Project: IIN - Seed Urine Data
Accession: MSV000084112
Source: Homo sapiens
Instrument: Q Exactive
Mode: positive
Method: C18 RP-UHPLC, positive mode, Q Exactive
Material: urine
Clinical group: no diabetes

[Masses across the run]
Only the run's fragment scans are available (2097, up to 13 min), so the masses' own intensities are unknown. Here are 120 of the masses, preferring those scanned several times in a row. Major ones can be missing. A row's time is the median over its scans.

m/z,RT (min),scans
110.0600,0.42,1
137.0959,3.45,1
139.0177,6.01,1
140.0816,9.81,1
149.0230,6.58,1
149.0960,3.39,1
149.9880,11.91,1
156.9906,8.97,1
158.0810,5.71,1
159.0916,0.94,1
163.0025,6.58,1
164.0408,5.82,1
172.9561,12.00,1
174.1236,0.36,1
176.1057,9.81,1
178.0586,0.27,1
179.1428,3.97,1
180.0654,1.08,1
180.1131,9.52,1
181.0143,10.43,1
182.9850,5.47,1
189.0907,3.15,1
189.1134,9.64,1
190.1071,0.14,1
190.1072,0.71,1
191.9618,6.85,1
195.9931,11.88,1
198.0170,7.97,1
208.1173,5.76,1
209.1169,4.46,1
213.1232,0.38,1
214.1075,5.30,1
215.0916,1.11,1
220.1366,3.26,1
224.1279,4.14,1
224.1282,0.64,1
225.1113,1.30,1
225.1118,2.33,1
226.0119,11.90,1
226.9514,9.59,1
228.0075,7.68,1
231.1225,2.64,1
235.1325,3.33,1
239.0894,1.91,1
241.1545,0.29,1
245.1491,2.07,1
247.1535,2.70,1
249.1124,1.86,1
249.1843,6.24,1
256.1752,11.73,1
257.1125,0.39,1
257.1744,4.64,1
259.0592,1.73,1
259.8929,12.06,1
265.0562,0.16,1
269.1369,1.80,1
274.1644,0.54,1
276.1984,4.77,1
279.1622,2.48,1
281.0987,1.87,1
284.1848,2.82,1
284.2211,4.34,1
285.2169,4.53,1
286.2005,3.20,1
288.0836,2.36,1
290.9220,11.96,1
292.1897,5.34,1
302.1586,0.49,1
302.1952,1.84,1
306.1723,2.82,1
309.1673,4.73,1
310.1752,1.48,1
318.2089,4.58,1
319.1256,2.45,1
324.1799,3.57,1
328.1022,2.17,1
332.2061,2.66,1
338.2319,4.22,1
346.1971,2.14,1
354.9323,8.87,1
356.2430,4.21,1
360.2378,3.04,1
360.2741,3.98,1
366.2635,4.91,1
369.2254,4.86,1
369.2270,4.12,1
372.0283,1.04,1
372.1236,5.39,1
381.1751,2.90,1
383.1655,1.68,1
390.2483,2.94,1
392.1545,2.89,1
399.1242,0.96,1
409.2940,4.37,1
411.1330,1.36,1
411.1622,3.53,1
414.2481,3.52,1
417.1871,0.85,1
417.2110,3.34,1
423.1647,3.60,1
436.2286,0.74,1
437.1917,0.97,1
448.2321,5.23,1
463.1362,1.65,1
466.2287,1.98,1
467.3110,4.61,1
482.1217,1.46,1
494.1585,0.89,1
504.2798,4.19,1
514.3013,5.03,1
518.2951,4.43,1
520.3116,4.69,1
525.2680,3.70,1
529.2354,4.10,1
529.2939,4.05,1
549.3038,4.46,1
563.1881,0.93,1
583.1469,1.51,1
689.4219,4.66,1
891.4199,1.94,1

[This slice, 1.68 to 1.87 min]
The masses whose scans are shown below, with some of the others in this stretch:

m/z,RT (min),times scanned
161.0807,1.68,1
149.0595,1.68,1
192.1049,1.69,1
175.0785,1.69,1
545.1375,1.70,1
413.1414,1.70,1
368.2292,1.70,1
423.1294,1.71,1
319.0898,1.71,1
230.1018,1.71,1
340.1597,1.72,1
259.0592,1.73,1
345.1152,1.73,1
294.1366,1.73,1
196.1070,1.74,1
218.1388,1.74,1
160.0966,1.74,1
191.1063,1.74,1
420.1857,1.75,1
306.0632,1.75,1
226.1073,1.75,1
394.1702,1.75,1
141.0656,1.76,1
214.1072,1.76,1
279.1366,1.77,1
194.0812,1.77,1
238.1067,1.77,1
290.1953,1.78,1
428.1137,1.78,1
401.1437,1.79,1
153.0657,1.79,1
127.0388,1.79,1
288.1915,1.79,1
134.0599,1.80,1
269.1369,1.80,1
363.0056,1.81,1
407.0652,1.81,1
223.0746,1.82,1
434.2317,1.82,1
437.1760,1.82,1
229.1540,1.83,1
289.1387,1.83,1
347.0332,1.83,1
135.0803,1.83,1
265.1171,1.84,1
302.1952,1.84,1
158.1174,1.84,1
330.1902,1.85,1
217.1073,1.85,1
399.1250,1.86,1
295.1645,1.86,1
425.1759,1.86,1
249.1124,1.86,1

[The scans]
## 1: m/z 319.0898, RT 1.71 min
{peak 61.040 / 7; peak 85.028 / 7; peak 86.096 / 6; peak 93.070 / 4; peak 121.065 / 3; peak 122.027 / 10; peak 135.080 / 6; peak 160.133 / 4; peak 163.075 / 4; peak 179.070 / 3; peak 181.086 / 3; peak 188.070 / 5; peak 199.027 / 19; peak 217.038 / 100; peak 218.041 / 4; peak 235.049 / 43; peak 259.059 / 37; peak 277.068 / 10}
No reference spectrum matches. No formula scored well. Small ions: 135.080 C9H11O+, 86.096 C5H12N+, 85.028 C4H5O2+.

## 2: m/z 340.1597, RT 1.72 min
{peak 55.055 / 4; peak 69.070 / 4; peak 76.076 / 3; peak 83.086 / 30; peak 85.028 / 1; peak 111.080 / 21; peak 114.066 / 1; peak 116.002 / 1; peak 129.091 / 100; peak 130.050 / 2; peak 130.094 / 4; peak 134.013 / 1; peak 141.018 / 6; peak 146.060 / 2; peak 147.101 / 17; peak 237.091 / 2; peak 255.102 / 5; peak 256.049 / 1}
Ion C13H26NO9+, likely [M+NH4]+ of C13H22O9; structure open.
Peak assignments: 55.055 C4H7+ | 69.070 C5H9+ | 83.086 C6H11+ | 111.080 C7H11O+ | 129.091 C7H13O2+ | 141.018 C6H5O4+ | 147.101 C7H15O3+

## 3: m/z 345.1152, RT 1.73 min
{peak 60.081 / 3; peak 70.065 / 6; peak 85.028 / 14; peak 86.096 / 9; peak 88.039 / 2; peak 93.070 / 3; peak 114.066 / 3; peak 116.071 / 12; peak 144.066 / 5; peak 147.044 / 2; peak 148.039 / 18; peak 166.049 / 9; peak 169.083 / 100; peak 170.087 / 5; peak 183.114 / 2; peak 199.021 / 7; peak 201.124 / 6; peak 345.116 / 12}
Comes out with scan 2, and together they fit one molecule, C13H22O9, as [M+NH4]+ there and [M+Na]+ here. That would make the ion C13H22NaO9+.
Peak assignments: 85.028 C4H5O2+ | 169.083 C7H14NaO3+ | 199.021 C6H8NaO6+ | 345.116 precursor

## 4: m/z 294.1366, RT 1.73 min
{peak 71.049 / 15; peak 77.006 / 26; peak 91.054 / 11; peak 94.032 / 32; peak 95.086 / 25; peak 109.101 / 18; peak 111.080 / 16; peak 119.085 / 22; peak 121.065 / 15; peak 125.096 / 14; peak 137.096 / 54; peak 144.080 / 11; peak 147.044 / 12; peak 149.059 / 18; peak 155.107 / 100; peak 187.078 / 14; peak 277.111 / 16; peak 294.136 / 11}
Ion C12H24NO5S+, likely [M+H]+ of C12H23NO5S; structure open. A better scan would help confirm this.
Peak assignments: 71.049 C4H7O+ | 77.006 C2H5OS+ | 91.054 C7H7+ | 94.032 C2H8NOS+ | 95.086 C7H11+ | 109.101 C8H13+ | 111.080 C7H11O+ | 119.085 C9H11+ | 121.065 C8H9O+ | 125.096 C8H13O+ | 137.096 C9H13O+ | 144.080 C10H10N+ | 147.044 C9H7O2+ | 149.059 C9H9O2+ | 155.107 C9H15O2+ | 187.078 C9H15O2S+ | 277.111 C12H21O5S+ | 294.136 precursor

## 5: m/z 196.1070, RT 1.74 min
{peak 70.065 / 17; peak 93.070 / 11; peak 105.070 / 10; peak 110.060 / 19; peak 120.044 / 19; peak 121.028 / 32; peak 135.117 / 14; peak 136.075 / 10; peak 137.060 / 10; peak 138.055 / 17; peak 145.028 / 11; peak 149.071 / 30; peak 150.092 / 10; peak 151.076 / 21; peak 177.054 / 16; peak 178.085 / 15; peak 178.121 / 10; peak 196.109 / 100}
Tentative composition C9H14N3O2+. A better scan would help confirm this.
Peak assignments: 70.065 C4H8N+ | 93.070 C7H9+ | 105.070 C8H9+ | 110.060 C6H8NO+ | 120.044 C7H6NO+ | 121.028 C7H5O2+ | 136.075 C8H10NO+ | 137.060 C8H9O2+ | 138.055 C7H8NO2+ | 149.071 C8H9N2O+ | 196.109 precursor

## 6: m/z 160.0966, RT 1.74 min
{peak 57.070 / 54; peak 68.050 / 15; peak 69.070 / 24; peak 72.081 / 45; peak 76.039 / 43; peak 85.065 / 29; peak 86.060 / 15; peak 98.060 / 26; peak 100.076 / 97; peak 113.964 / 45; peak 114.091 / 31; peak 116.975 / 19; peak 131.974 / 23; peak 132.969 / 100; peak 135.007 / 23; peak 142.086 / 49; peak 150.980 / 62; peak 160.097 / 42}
Ion C7H14NO3+, likely [M+H]+ of C7H13NO3; structure open.
Structure candidates for C7H13NO3 [M+H]+, most likely first: Gly-C5:0, CCCCC(=O)NCC(=O)O: 4% | Isovalerylglycine, CC(C)CC(=O)NCC(=O)O: 4% | 2-methylbutyrylglycine, CCC(C)C(=O)NCC(=O)O: 3% | not listed: 89%
Peak assignments: 57.070 C4H9+ | 68.050 C4H6N+ | 69.070 C5H9+ | 72.081 C4H10N+ | 76.039 C2H6NO2+ | 85.065 C5H9O+ | 86.060 C4H8NO+ | 98.060 C5H8NO+ | 100.076 C5H10NO+ | 114.091 C6H12NO+ | 142.086 C7H12NO2+ | 160.097 precursor

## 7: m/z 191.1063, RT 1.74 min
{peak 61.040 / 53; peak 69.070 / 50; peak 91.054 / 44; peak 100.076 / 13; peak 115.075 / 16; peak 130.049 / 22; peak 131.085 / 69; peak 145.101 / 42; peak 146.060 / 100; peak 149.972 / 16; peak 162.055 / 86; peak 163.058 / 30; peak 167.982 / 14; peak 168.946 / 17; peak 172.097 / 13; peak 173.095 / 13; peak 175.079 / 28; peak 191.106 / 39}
Composition C12H15O2+; not identified further. Some main peaks are unassigned, so the spectrum may be mixed.

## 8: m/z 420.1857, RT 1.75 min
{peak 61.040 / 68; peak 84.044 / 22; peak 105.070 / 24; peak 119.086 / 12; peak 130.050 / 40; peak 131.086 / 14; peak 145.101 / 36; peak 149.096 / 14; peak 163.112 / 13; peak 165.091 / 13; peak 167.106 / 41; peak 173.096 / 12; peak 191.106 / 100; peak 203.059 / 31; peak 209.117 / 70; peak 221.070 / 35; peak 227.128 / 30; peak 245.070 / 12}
Tentative composition C18H30NO10+.
Peak assignments: 105.070 C8H9+ | 119.086 C9H11+ | 131.086 C10H11+ | 145.101 C11H13+ | 149.096 C10H13O+ | 163.112 C11H15O+ | 165.091 C10H13O2+ | 167.106 C10H15O2+ | 173.096 C12H13O+ | 191.106 C12H15O2+ | 203.059 C11H9NO3+• | 209.117 C12H17O3+ | 227.128 C12H19O4+

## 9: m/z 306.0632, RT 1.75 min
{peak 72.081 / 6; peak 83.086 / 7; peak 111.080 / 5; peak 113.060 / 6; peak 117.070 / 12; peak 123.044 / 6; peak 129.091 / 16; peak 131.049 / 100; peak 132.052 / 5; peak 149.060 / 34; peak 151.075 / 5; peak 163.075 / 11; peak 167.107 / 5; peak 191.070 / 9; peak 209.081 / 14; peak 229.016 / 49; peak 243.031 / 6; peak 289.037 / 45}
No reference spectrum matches. Tentative formulas, best first: C11H16NO7S+, score 0.74; C14H13ClN3O3+, score 0.21. Under C11H16NO7S+: peaks explained: 289.037 C11H13O7S+, 243.031 C10H11O5S+, 229.016 C9H9O5S+, 209.081 C11H13O4+, 167.107 C10H15O2+, 163.075 C10H11O2+, 151.075 C9H11O2+, 149.060 C9H9O2+, 131.049 C9H7O+, 129.091 C7H13O2+, 123.044 C7H7O2+, 117.070 C9H9+, 113.060 C6H9O2+, 111.080 C7H11O+, 83.086 C6H11+. Neutral losses: NH3 to 289.037.

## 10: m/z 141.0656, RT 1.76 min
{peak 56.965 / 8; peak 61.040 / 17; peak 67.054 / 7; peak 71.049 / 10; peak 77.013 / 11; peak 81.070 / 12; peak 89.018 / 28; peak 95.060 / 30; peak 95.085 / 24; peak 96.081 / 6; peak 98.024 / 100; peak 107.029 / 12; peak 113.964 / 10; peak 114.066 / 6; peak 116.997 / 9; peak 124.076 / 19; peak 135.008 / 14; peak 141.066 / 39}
Ion C6H9N2O2+, likely [M+H]+ of C6H8N2O2; structure open.
Peak assignments: 67.054 C5H7+ | 71.049 C4H7O+ | 77.013 C4HN2+ | 95.060 C5H7N2+ | 98.024 C4H4NO2+ | 141.066 precursor

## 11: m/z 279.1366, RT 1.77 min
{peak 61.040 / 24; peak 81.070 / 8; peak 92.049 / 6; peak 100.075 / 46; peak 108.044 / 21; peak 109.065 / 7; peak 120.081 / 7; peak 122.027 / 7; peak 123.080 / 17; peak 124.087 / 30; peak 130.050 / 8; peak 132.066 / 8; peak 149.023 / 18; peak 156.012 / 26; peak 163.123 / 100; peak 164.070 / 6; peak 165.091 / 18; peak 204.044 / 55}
Tentative composition C19H19O2+. This spectrum alone may not be enough to confirm it. Some main peaks are unassigned, so the spectrum may be mixed.

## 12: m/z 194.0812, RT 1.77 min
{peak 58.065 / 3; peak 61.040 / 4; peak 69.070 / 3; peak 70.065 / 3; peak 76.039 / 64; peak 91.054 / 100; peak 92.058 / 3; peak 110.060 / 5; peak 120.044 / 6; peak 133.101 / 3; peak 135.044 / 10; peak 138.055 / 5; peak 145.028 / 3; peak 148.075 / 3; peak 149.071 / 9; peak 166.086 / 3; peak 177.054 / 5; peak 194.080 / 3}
Composition C10H12NO3+; not identified further.
Peak assignments: 76.039 C2H6NO2+ | 91.054 C7H7+ | 110.060 C6H8NO+ | 120.044 C7H6NO+ | 135.044 C8H7O2+ | 138.055 C7H8NO2+ | 177.054 C10H9O3+ | 194.080 precursor

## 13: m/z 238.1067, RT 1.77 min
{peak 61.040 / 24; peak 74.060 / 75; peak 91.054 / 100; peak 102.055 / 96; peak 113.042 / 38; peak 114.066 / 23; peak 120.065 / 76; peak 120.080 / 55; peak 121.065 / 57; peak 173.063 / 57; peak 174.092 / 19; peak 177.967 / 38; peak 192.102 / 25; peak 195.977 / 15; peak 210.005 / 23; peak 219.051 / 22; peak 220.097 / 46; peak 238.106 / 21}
Tentatively phenylacetylthreonine, CC(O)C(NC(=O)Cc1ccccc1)C(=O)O or a related isomer (C12H15NO4, [M+H]+). Likely class: Carboxylic acids and derivatives.
Structure candidates for C12H15NO4 [M+H]+, most likely first: phenylacetylthreonine, CC(O)C(NC(=O)Cc1ccccc1)C(=O)O: 20% | not listed: 80%
Peak assignments: 74.060 C3H8NO+ | 91.054 C7H7+ | 102.055 C4H8NO2+ | 120.065 C4H10NO3+ | 120.080 C8H10N+ | 121.065 C8H9O+ | 174.092 C11H12NO+ | 192.102 C11H14NO2+ | 220.097 C12H14NO3+ | 238.106 precursor

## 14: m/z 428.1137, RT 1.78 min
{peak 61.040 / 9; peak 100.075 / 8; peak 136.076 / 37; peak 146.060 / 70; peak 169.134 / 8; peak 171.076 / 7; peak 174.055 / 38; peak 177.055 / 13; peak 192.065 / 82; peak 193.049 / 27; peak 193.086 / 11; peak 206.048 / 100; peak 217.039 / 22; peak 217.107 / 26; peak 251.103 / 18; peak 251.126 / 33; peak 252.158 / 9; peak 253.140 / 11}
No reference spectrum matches. No formula scored well. Small ions: 171.076 C7H11N2O3+, 169.134 C9H17N2O+, 136.076 C8H10NO+.

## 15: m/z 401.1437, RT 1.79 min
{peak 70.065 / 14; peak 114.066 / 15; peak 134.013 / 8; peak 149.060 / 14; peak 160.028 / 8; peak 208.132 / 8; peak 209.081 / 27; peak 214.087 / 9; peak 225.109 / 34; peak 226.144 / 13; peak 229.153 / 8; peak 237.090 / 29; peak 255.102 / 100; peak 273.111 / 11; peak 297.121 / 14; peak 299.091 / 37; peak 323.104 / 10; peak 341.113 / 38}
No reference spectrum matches. No formula scored well. Small ions: 114.066 C4H8N3O+, 70.065 C4H8N+.

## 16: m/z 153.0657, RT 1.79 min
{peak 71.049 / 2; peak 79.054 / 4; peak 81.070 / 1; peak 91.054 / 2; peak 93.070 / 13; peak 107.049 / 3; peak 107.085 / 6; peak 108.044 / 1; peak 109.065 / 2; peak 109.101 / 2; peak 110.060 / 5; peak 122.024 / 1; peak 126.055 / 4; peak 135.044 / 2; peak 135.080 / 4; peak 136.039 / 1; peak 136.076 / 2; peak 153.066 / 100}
Composition C7H9N2O2+; not identified further.

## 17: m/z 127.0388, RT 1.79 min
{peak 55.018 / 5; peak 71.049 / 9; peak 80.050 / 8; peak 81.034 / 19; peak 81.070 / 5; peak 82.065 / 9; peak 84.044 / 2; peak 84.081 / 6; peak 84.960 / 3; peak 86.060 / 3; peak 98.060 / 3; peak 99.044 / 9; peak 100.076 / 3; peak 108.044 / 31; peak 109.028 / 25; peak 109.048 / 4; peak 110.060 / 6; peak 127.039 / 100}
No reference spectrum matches. No formula scored well. Neutral losses: H2O to 109.028, CO to 99.044, CH2O2 to 81.034. Small ions: 109.028 C6H5O2+, 99.044 C5H7O2+, 81.034 C5H5O+, 71.049 C4H7O+, 55.018 C3H3O+.

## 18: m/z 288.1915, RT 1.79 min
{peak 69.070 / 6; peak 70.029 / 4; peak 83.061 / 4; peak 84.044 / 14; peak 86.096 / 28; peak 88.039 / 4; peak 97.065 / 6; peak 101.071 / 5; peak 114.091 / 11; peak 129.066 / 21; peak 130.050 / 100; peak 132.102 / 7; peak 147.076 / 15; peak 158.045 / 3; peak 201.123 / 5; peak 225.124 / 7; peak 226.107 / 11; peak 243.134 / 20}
Likely the lipid FA 8:1 amide of glutamine (C13H22N2O4, [M+NH4]+).
Peak assignments: 69.070 C5H9+ | 70.029 C3H4NO+ | 83.061 C4H7N2+ | 84.044 C4H6NO+ | 86.096 C5H12N+ | 88.039 C3H6NO2+ | 97.065 C6H9O+ | 101.071 C4H9N2O+ | 114.091 C6H12NO+ | 129.066 C5H9N2O2+ | 130.050 C5H8NO3+ | 132.102 C6H14NO2+ | 147.076 C5H11N2O3+ | 201.123 C9H17N2O3+ | 225.124 C11H17N2O3+ | 243.134 C11H19N2O4+

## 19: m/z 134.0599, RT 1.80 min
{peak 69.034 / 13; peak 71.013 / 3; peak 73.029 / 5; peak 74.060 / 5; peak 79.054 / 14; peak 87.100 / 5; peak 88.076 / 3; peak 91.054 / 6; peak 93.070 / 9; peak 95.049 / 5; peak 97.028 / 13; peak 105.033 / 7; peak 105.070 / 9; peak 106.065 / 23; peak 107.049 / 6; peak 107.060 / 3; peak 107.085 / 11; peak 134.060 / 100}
Ion C8H8NO+, likely [M+H]+ of C8H7NO; structure open.
Structure candidates for C8H7NO [M+H]+, most likely first: 2-Oxindole, O=C1Cc2ccccc2N1: 19% | 3-hydroxyindole, Oc1c[nH]c2ccccc12: 13% | Mandelonitrile, N#CC(O)c1ccccc1: 7% | 5-hydroxyindole, Oc1ccc2[nH]ccc2c1: 3% | not listed: 58%
Peak assignments: 69.034 C4H5O+ | 79.054 C6H7+ | 91.054 C7H7+ | 95.049 C6H7O+ | 105.033 C7H5O+ | 106.065 C7H8N+ | 107.049 C7H7O+ | 134.060 precursor

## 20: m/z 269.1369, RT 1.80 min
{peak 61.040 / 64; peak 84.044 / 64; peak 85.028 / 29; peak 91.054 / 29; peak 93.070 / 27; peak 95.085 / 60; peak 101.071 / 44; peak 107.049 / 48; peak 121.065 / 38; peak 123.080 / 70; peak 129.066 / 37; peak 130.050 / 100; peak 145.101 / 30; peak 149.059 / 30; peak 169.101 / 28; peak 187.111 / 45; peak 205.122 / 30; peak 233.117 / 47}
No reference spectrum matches. No formula scored well. Neutral losses: CH2O2 + H2O to 205.122, C6H10O4 to 123.080. Small ions: 169.101 C13H13+, 145.101 C11H13+, 123.080 C8H11O+, 121.065 C8H9O+, 107.049 C7H7O+, 101.071 C4H9N2O+, 95.085 C7H11+, 93.070 C7H9+, 91.054 C7H7+, 85.028 C4H5O2+, 84.044 C4H6NO+.

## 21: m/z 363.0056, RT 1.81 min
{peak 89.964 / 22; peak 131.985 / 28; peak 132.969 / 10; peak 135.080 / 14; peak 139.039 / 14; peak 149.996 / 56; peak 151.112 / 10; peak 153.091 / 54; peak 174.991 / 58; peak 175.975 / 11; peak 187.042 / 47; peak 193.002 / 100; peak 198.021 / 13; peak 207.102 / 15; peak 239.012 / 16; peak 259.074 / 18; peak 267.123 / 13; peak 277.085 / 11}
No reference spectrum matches. Tentative formulas, best first: C10H11N4O7S2+, score 0.12. Small ions: 135.080 C9H11O+.

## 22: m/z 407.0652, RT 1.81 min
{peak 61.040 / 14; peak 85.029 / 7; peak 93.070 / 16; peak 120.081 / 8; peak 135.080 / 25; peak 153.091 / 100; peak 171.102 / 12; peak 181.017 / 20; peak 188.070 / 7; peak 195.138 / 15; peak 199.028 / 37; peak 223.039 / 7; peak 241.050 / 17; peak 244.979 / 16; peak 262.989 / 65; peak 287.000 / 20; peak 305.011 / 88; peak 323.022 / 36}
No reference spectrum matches. No formula scored well. Small ions: 171.102 C9H15O3+, 135.080 C9H11O+, 120.081 C8H10N+, 93.070 C7H9+, 85.029 C4H5O2+.

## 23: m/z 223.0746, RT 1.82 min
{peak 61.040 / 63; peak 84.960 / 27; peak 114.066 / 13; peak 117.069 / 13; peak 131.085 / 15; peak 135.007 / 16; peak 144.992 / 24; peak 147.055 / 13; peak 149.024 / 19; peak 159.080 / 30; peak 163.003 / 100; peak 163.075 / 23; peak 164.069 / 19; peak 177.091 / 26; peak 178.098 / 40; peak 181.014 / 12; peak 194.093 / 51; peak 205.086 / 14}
Tentative composition C7H15N2O4S+. A better scan would help confirm this. Some main peaks are unassigned, so the spectrum may be mixed.

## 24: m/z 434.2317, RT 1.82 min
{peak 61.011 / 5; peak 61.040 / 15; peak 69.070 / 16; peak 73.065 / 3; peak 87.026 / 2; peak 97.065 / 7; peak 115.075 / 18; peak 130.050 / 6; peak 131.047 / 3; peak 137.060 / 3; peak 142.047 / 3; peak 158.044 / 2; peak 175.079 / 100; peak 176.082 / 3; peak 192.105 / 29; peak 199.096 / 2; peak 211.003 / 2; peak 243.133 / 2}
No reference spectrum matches. Tentative formulas, best first: C19H36N3O6S+, score 0.34. Small ions: 130.050 C5H8NO3+, 115.075 C6H11O2+, 97.065 C6H9O+, 69.070 C5H9+.

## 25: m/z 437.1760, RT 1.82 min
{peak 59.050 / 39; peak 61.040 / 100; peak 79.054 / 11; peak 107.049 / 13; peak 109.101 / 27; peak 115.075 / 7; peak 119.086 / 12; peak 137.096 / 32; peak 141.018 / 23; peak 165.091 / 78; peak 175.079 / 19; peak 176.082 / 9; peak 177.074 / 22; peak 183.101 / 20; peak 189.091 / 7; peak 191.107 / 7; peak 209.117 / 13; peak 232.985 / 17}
Tentative composition C17H29N2O11+.
Peak assignments: 59.050 C3H7O+ | 79.054 C6H7+ | 107.049 C7H7O+ | 109.101 C8H13+ | 115.075 C6H11O2+ | 119.086 C9H11+ | 137.096 C9H13O+ | 141.018 C6H5O4+ | 165.091 C10H13O2+ | 183.101 C10H15O3+ | 189.091 C12H13O2+ | 191.107 C12H15O2+ | 209.117 C12H17O3+

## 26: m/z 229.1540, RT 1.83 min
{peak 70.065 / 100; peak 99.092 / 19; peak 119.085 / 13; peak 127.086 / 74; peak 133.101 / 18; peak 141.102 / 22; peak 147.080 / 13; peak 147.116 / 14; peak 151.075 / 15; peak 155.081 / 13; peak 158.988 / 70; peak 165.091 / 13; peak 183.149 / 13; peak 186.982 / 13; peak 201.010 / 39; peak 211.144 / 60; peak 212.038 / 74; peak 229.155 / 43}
Ion C11H21N2O3+, likely [M+H]+ of C11H20N2O3; structure open. Likely class: Carboxylic acids and derivatives.
Peak assignments: 70.065 C4H8N+ | 99.092 C5H11N2+ | 119.085 C9H11+ | 127.086 C6H11N2O+ | 133.101 C10H13+ | 141.102 C7H13N2O+ | 147.080 C10H11O+ | 151.075 C9H11O2+ | 155.081 C7H11N2O2+ | 165.091 C10H13O2+ | 183.149 C10H19N2O+ | 211.144 C11H19N2O2+ | 229.155 precursor

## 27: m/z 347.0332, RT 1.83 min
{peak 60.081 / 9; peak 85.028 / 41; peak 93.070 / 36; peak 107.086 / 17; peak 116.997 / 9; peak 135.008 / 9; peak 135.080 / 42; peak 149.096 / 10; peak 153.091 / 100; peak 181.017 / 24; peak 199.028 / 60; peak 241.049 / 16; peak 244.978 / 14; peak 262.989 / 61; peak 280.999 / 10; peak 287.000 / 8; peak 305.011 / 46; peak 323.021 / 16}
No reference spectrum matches. No formula scored well. Small ions: 135.080 C9H11O+, 107.086 C8H11+, 93.070 C7H9+, 85.028 C4H5O2+, 60.081 C3H10N+.

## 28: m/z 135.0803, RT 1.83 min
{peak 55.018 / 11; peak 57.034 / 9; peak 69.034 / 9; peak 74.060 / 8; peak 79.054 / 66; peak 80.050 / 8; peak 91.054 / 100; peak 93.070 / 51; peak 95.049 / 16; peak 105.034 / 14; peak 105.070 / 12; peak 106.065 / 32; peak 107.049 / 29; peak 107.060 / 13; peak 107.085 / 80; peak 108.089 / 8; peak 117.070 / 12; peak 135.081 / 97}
Composition C9H11O+; not identified further. A better scan would help confirm this.
Peak assignments: 55.018 C3H3O+ | 57.034 C3H5O+ | 69.034 C4H5O+ | 79.054 C6H7+ | 91.054 C7H7+ | 93.070 C7H9+ | 95.049 C6H7O+ | 105.034 C7H5O+ | 105.070 C8H9+ | 107.049 C7H7O+ | 107.085 C8H11+ | 117.070 C9H9+ | 135.081 precursor

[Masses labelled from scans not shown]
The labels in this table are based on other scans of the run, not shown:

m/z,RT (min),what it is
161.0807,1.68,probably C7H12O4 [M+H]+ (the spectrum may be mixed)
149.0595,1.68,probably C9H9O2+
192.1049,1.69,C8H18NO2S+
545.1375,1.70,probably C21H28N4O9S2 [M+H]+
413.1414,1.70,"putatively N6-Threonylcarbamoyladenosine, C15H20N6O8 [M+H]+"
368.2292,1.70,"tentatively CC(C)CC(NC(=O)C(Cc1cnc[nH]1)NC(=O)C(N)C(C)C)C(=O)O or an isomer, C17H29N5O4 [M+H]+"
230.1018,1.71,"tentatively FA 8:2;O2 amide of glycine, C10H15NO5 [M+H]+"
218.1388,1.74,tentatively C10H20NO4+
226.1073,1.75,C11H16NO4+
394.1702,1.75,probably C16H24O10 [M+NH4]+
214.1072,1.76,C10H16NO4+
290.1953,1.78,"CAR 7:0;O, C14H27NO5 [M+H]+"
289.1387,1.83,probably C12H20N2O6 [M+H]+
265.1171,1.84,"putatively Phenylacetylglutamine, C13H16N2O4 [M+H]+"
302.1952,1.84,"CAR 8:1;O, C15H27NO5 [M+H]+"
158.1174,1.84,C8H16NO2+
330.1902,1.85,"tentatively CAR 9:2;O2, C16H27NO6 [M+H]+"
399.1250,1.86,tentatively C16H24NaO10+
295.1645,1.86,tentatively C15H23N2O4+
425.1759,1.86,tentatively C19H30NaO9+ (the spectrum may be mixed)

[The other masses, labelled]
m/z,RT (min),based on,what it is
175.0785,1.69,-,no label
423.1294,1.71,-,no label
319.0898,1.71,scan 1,no label
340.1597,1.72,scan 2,probably C13H22O9 [M+NH4]+
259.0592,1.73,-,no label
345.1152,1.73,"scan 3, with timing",probably [M+Na]+ of the molecule that gives 340.1597 (C13H22O9)
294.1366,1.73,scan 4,probably C12H23NO5S [M+H]+
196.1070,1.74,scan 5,tentatively C9H14N3O2+
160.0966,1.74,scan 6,probably C7H13NO3 [M+H]+
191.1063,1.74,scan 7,probably C12H15O2+ (the spectrum may be mixed)
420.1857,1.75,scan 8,tentatively C18H30NO10+
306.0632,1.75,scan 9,no label
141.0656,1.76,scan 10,probably C6H8N2O2 [M+H]+
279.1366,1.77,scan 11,tentatively C19H19O2+ (the spectrum may be mixed)
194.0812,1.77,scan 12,C10H12NO3+
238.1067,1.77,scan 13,"tentatively phenylacetylthreonine or an isomer, C12H15NO4 [M+H]+"
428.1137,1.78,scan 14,no label
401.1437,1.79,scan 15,no label
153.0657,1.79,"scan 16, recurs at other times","probably C7H9N2O2+ (perhaps background, or a peak's tail)"
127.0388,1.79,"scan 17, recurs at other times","no label (perhaps background, or a peak's tail)"
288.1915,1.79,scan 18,"likely FA 8:1 amide of glutamine, C13H22N2O4 [M+NH4]+"
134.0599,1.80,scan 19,probably C8H7NO [M+H]+
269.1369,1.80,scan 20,no label
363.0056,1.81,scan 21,no label
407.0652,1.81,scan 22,no label
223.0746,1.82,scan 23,tentatively C7H15N2O4S+ (the spectrum may be mixed)
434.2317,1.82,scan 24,no label
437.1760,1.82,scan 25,tentatively C17H29N2O11+
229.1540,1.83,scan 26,probably C11H20N2O3 [M+H]+
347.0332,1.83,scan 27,no label
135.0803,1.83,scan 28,probably C9H11O+
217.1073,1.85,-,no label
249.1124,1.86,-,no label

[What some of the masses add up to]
- At 1.72 min, 2 masses probably come from one molecule, C13H22O9: 340.1597 [M+NH4]+ and 345.1152 [M+Na]+.